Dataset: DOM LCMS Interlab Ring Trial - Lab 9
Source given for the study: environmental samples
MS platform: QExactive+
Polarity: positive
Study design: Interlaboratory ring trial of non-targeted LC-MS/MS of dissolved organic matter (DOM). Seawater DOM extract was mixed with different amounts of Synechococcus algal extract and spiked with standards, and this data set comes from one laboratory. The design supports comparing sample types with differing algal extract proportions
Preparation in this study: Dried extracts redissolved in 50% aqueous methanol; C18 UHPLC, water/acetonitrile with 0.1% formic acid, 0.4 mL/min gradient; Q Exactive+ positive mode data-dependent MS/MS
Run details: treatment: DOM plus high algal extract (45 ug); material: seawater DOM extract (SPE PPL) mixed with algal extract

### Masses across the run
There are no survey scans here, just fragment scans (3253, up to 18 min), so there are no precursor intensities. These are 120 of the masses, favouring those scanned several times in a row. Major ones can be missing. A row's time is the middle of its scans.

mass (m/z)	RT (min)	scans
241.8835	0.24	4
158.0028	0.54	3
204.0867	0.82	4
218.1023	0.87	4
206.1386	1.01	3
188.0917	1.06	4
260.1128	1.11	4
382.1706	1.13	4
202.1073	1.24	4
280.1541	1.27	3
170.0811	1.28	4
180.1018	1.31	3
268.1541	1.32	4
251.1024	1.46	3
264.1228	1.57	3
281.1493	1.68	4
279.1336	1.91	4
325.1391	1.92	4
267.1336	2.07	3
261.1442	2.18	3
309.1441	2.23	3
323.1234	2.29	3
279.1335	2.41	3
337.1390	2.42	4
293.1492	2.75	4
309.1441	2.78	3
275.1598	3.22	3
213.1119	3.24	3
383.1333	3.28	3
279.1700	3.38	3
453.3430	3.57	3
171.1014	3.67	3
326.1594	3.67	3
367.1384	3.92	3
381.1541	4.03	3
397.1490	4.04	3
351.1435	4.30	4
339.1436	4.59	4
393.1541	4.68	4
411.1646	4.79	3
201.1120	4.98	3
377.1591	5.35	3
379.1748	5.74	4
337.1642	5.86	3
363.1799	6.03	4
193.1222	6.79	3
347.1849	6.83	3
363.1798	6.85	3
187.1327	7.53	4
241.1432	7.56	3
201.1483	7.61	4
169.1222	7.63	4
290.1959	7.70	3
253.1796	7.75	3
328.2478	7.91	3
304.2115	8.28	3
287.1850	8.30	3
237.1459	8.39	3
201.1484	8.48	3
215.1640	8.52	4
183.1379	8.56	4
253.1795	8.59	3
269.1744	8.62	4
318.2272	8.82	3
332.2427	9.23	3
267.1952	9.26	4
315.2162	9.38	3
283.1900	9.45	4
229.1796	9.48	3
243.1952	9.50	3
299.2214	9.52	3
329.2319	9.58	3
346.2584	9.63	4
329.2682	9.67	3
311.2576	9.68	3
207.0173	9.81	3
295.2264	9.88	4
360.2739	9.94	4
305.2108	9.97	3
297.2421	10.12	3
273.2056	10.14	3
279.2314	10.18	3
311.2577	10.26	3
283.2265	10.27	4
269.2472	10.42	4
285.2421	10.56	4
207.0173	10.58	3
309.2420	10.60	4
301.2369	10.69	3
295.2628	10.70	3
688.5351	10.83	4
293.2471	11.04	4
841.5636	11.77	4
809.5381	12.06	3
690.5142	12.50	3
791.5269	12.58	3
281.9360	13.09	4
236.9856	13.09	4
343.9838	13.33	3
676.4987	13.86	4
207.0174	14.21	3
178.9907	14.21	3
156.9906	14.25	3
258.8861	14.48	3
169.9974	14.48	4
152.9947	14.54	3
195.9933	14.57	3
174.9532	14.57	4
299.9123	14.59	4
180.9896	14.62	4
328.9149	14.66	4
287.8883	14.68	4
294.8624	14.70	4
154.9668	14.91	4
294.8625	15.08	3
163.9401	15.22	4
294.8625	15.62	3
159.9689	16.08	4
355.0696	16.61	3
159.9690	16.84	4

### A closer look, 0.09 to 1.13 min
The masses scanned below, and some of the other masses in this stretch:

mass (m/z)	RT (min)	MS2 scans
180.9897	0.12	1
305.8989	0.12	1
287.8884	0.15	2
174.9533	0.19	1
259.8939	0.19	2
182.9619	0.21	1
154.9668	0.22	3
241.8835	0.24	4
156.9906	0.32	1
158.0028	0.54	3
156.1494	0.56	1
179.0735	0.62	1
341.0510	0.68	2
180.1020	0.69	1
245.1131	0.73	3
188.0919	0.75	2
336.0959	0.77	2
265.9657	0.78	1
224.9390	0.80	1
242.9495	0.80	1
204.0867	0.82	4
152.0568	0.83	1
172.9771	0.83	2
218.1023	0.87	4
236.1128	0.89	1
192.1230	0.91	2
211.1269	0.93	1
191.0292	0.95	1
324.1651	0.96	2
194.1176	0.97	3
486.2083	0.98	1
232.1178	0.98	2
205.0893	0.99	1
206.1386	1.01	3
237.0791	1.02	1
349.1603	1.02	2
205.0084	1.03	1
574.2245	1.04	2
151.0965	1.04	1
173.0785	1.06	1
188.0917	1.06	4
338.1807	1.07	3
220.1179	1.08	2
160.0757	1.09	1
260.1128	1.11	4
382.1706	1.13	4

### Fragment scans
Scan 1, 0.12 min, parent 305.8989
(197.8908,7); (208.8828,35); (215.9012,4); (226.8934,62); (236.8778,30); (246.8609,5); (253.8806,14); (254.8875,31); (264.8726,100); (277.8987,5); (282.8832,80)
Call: Likely inorganic or metal-containing ion.

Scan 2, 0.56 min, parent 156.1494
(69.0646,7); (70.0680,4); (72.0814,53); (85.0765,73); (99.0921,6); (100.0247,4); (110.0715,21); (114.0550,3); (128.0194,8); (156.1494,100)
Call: Tentative composition C8H18N3+. The call may need more than this one scan.
Peaks:
  156.1494 precursor
  99.0921 C5H11N2+ (C3H7N lost)
  85.0765 C4H9N2+ (C4H9N lost)
  72.0814 C4H10N+ (C4H8N2 lost)

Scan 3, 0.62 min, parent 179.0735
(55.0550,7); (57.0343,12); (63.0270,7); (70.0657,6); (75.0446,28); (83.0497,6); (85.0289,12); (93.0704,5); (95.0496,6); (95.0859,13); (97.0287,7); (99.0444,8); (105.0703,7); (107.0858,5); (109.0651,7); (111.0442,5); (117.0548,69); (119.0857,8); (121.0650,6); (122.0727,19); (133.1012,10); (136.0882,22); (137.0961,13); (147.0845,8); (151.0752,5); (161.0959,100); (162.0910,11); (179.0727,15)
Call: Ion formula C7H15O3S+; adduct and structure open.

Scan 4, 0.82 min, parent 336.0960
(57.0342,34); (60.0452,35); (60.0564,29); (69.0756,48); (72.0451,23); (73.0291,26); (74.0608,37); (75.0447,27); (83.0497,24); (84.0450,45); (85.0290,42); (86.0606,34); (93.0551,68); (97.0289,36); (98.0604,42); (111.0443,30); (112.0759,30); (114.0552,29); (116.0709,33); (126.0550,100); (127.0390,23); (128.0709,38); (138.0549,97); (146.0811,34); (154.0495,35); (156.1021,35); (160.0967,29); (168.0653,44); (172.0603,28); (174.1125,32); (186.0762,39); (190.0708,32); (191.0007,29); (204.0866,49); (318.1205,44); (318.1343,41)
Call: Ion formula C9H22NO10S+; adduct and structure open. Class: Glycerolipids. This scan alone may not settle the call.
Peaks:
  204.0866 C8H14NO5+
  191.0007 C6H7O5S+
  190.0708 C7H12NO5+
  186.0762 C8H12NO4+
  174.1125 C8H16NO3+
  172.0603 C7H10NO4+
  168.0653 C8H10NO3+
  160.0967 C7H14NO3+
  156.1021 C8H14NO2+
  154.0495 C7H8NO3+
  127.0390 C6H7O3+
  111.0443 C6H7O2+
  97.0289 C5H5O2+
  93.0551 C3H9O3+
  85.0290 C4H5O2+
  83.0497 C5H7O+
  75.0447 C3H7O2+
  73.0291 C3H5O2+
  57.0342 C3H5O+

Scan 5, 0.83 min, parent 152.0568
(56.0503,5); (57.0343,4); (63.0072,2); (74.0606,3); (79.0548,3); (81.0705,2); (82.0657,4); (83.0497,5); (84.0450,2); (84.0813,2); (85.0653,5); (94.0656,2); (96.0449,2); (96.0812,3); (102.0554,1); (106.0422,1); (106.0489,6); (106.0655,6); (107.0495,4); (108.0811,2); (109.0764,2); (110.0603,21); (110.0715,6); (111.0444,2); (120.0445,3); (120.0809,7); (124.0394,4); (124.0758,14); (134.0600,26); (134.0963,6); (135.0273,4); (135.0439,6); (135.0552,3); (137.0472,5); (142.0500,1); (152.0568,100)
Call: Tentative composition C5H6N5O+. The call may need more than this one scan.

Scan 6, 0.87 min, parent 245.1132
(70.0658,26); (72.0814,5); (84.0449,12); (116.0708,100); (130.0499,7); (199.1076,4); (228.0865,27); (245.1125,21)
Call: Tentatively gamma-Glutamylproline, NC(CCC(=O)N1CCCC1C(=O)O)C(=O)O (C10H16N2O5, [M+H]+). Class: Carboxylic acids and derivatives.
Peaks:
  245.1125 precursor
  228.0865 C10H14NO5+ (NH3 lost)
  199.1076 C9H15N2O3+ (CH2O2 lost)
  130.0499 C5H8NO3+
  116.0708 C5H10NO2+
  84.0449 C4H6NO+
  72.0814 C4H10N+
  70.0658 C4H8N+
Ranked candidates for C10H16N2O5 [M+H]+:
  gamma-Glutamylproline, NC(CCC(=O)N1CCCC1C(=O)O)C(=O)O: 0.62
  Glu-Pro, NC(CCC(=O)O)C(=O)N1CCCC1C(=O)O: 0.04
  other: 0.34

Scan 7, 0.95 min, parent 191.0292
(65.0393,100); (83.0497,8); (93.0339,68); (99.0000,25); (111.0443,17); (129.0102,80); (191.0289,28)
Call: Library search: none. Formula: undetermined.

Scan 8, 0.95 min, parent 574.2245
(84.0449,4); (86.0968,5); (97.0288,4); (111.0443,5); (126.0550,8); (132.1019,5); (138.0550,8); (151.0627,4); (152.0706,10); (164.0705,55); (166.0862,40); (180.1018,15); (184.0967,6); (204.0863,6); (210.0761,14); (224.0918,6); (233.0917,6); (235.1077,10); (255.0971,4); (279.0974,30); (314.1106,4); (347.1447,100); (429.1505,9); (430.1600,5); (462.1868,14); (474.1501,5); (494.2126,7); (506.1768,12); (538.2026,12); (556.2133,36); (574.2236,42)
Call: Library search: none. Formula: undetermined. Fragments with one fitting formula: 152.0706 C8H10NO2+, 138.0550 C7H8NO2+, 132.1019 C6H14NO2+, 126.0550 C6H8NO2+, 111.0443 C6H7O2+.

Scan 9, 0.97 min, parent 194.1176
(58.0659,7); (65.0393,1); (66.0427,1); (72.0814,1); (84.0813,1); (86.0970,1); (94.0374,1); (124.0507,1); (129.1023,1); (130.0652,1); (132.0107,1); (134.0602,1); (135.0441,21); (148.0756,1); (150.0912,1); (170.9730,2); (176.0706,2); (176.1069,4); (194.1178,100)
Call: C11H16NO2+; most likely C11H15NO2 as [M+H]+. No structure assigned.
Peaks:
  194.1178 precursor
  176.1069 C11H14NO+ (H2O lost)
  150.0912 C9H12NO+ (C2H4O lost)
  148.0756 C9H10NO+ (C2H6O lost)
  135.0441 C8H7O2+ (C3H9N lost)
  134.0602 C8H8NO+ (C3H8O lost)
  130.0652 C9H8N+
  86.0970 C5H12N+
  84.0813 C5H10N+
  72.0814 C4H10N+
  65.0393 C5H5+
  58.0659 C3H8N+

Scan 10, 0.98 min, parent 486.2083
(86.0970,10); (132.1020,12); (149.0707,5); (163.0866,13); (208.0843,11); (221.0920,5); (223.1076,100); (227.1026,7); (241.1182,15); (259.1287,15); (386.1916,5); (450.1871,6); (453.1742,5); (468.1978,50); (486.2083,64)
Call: Tentative composition C21H32N3O10+.
Peaks:
  486.2083 precursor
  468.1978 C21H30N3O9+ (H2O lost)
  450.1871 C21H28N3O8+ (2 H2O lost)
  259.1287 C11H19N2O5+
  241.1182 C11H17N2O4+
  227.1026 C10H15N2O4+
  223.1076 C11H15N2O3+
  221.0920 C11H13N2O3+
  208.0843 C10H12N2O3+•
  163.0866 C9H11N2O+
  149.0707 C8H9N2O+
  132.1020 C6H14NO2+
  86.0970 C5H12N+

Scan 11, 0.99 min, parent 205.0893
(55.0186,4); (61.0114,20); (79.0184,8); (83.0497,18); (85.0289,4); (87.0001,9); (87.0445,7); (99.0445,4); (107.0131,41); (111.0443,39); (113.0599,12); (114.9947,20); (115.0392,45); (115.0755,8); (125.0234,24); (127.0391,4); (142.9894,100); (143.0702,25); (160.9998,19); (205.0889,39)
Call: Tentative composition C8H14NO5+. What was isolated is the M+1 isotope of that ion.

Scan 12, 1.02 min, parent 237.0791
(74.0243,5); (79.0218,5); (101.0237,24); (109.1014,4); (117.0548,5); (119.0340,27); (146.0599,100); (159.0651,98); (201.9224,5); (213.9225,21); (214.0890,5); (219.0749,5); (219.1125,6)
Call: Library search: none. Formula: undetermined. Fragments with one fitting formula: 146.0599 C9H8NO+, 119.0340 C4H7O4+, 117.0548 C5H9O3+, 101.0237 C4H5O3+.

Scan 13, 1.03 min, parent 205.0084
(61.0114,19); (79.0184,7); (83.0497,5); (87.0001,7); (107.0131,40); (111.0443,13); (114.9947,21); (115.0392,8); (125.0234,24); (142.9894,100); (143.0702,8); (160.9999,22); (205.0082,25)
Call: Probably not a sample metabolite as such: calcium adduct ion, CaC5H11NO3S+.

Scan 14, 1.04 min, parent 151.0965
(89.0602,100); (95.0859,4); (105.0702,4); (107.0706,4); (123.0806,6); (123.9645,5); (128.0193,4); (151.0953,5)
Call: [M+H]+ of C6H14O4, probably Triethylene glycol, OCCOCCOCCO. Class: Organooxygen compounds.
Peaks:
  151.0953 precursor
  107.0706 C4H11O3+ (C2H4O lost)
  89.0602 C4H9O2+ from *CCOCCO
Ranked candidates for C6H14O4 [M+H]+:
  Triethylene glycol, OCCOCCOCCO: 0.79
  other: 0.21

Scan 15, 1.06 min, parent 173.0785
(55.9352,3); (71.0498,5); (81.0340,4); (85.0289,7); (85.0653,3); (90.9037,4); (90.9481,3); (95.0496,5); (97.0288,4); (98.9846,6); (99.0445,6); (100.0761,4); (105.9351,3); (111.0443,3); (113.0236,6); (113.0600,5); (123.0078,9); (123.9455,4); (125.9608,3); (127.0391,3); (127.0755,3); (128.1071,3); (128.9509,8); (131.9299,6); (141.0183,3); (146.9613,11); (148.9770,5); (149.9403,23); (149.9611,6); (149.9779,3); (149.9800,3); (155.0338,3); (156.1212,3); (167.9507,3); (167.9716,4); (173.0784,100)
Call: Elutes with scan 14, and the two masses fit one molecule, C6H14O4, as [M+H]+ there and [M+Na]+ here. Without that clue: Likely inorganic or metal-containing ion. This scan alone may not settle the call.

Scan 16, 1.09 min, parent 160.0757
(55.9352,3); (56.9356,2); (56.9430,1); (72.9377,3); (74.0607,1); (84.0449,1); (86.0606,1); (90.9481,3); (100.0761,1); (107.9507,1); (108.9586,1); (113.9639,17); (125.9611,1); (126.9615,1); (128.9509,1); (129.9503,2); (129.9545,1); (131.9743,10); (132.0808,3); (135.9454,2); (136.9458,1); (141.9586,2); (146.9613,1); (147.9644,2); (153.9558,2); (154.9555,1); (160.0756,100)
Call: Tentative composition C10H10NO+. The call may need more than this one scan.

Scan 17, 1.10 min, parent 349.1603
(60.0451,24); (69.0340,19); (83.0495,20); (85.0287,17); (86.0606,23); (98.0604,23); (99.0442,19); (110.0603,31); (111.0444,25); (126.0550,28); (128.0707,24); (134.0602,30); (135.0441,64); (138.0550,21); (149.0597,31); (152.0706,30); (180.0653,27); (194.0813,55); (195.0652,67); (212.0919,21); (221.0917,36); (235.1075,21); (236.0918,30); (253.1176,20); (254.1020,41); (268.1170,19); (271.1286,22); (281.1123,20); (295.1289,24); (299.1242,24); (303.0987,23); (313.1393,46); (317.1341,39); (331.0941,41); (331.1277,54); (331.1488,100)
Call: C14H25N2O8+; most likely C14H24N2O8 as [M+H]+. No structure assigned.
Peaks:
  331.1277 C14H21NO8+•
  317.1341 C13H21N2O7+ (CH4O lost)
  313.1393 C14H21N2O6+ (2 H2O lost)
  299.1242 C13H19N2O6+
  295.1289 C14H19N2O5+ (3 H2O lost)
  271.1286 C12H19N2O5+ (C2H6O3 lost)
  254.1020 C12H16NO5+
  236.0918 C12H14NO4+
  235.1075 C12H15N2O3+
  221.0917 C11H13N2O3+
  212.0919 C10H14NO4+
  180.0653 C9H10NO3+
  152.0706 C8H10NO2+
  149.0597 C9H9O2+
  138.0550 C7H8NO2+
  135.0441 C8H7O2+
  134.0602 C8H8NO+
  128.0707 C6H10NO2+
  126.0550 C6H8NO2+
  111.0444 C6H7O2+
  110.0603 C6H8NO+
  99.0442 C5H7O2+
  98.0604 C5H8NO+
  86.0606 C4H8NO+
  85.0287 C4H5O2+
  83.0495 C5H7O+
  69.0340 C4H5O+
  60.0451 C2H6NO+

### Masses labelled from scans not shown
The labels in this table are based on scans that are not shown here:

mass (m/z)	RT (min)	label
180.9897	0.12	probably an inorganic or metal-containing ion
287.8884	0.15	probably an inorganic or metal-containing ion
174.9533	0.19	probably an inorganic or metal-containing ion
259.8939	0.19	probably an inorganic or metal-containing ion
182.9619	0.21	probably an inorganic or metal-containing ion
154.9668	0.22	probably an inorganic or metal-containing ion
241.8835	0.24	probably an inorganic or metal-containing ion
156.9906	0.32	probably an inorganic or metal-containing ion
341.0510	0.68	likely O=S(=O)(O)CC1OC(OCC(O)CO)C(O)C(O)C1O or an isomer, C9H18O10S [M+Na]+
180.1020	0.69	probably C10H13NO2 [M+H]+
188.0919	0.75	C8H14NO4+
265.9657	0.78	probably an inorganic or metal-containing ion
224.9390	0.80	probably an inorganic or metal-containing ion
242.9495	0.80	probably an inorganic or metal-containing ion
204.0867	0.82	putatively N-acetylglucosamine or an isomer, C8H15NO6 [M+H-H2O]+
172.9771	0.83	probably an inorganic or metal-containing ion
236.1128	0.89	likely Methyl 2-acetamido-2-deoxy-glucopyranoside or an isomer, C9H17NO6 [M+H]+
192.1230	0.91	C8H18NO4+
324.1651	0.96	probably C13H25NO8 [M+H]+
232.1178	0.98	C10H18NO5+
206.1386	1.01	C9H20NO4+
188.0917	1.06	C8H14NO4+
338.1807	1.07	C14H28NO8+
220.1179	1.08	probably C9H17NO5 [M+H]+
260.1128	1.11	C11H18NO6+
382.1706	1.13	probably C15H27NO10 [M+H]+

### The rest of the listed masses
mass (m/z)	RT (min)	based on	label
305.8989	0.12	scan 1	probably an inorganic or metal-containing ion
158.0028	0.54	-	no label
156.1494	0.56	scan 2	tentatively C8H18N3+
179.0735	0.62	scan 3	probably C7H15O3S+
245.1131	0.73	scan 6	tentatively gamma-Glutamylproline, C10H16N2O5 [M+H]+
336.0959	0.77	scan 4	probably C9H22NO10S+
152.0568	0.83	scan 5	tentatively C5H6N5O+
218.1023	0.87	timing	probably [M+H-H2O]+ of the molecule that gives 236.1128 (likely Methyl 2-acetamido-2-deoxy-glucopyranoside or an isomer)
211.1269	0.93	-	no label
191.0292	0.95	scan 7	no label
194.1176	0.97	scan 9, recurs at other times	probably C11H15NO2 [M+H]+ (perhaps background, or a peak's tail)
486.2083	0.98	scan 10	tentatively C21H32N3O10+
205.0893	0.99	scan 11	perhaps an isotope peak of C8H14NO5+
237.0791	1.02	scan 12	no label
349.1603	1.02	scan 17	probably C14H24N2O8 [M+H]+
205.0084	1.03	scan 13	probably a calcium adduct ion
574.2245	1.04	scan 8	no label
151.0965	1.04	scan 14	likely Triethylene glycol, C6H14O4 [M+H]+, usually a lab contaminant
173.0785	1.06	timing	probably [M+Na]+ of the molecule that gives 151.0965 (likely Triethylene glycol), usually a lab contaminant
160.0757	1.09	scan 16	tentatively C10H10NO+

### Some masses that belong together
- At 0.89 min, 2 masses probably come from one molecule, likely Methyl 2-acetamido-2-deoxy-glucopyranoside or an isomer (C9H17NO6): 236.1128 [M+H]+ and 218.1023 [M+H-H2O]+.
- At 1.04 min, 2 masses probably come from one molecule, likely Triethylene glycol (C6H14O4), usually a lab contaminant: 151.0965 [M+H]+ and 173.0785 [M+Na]+.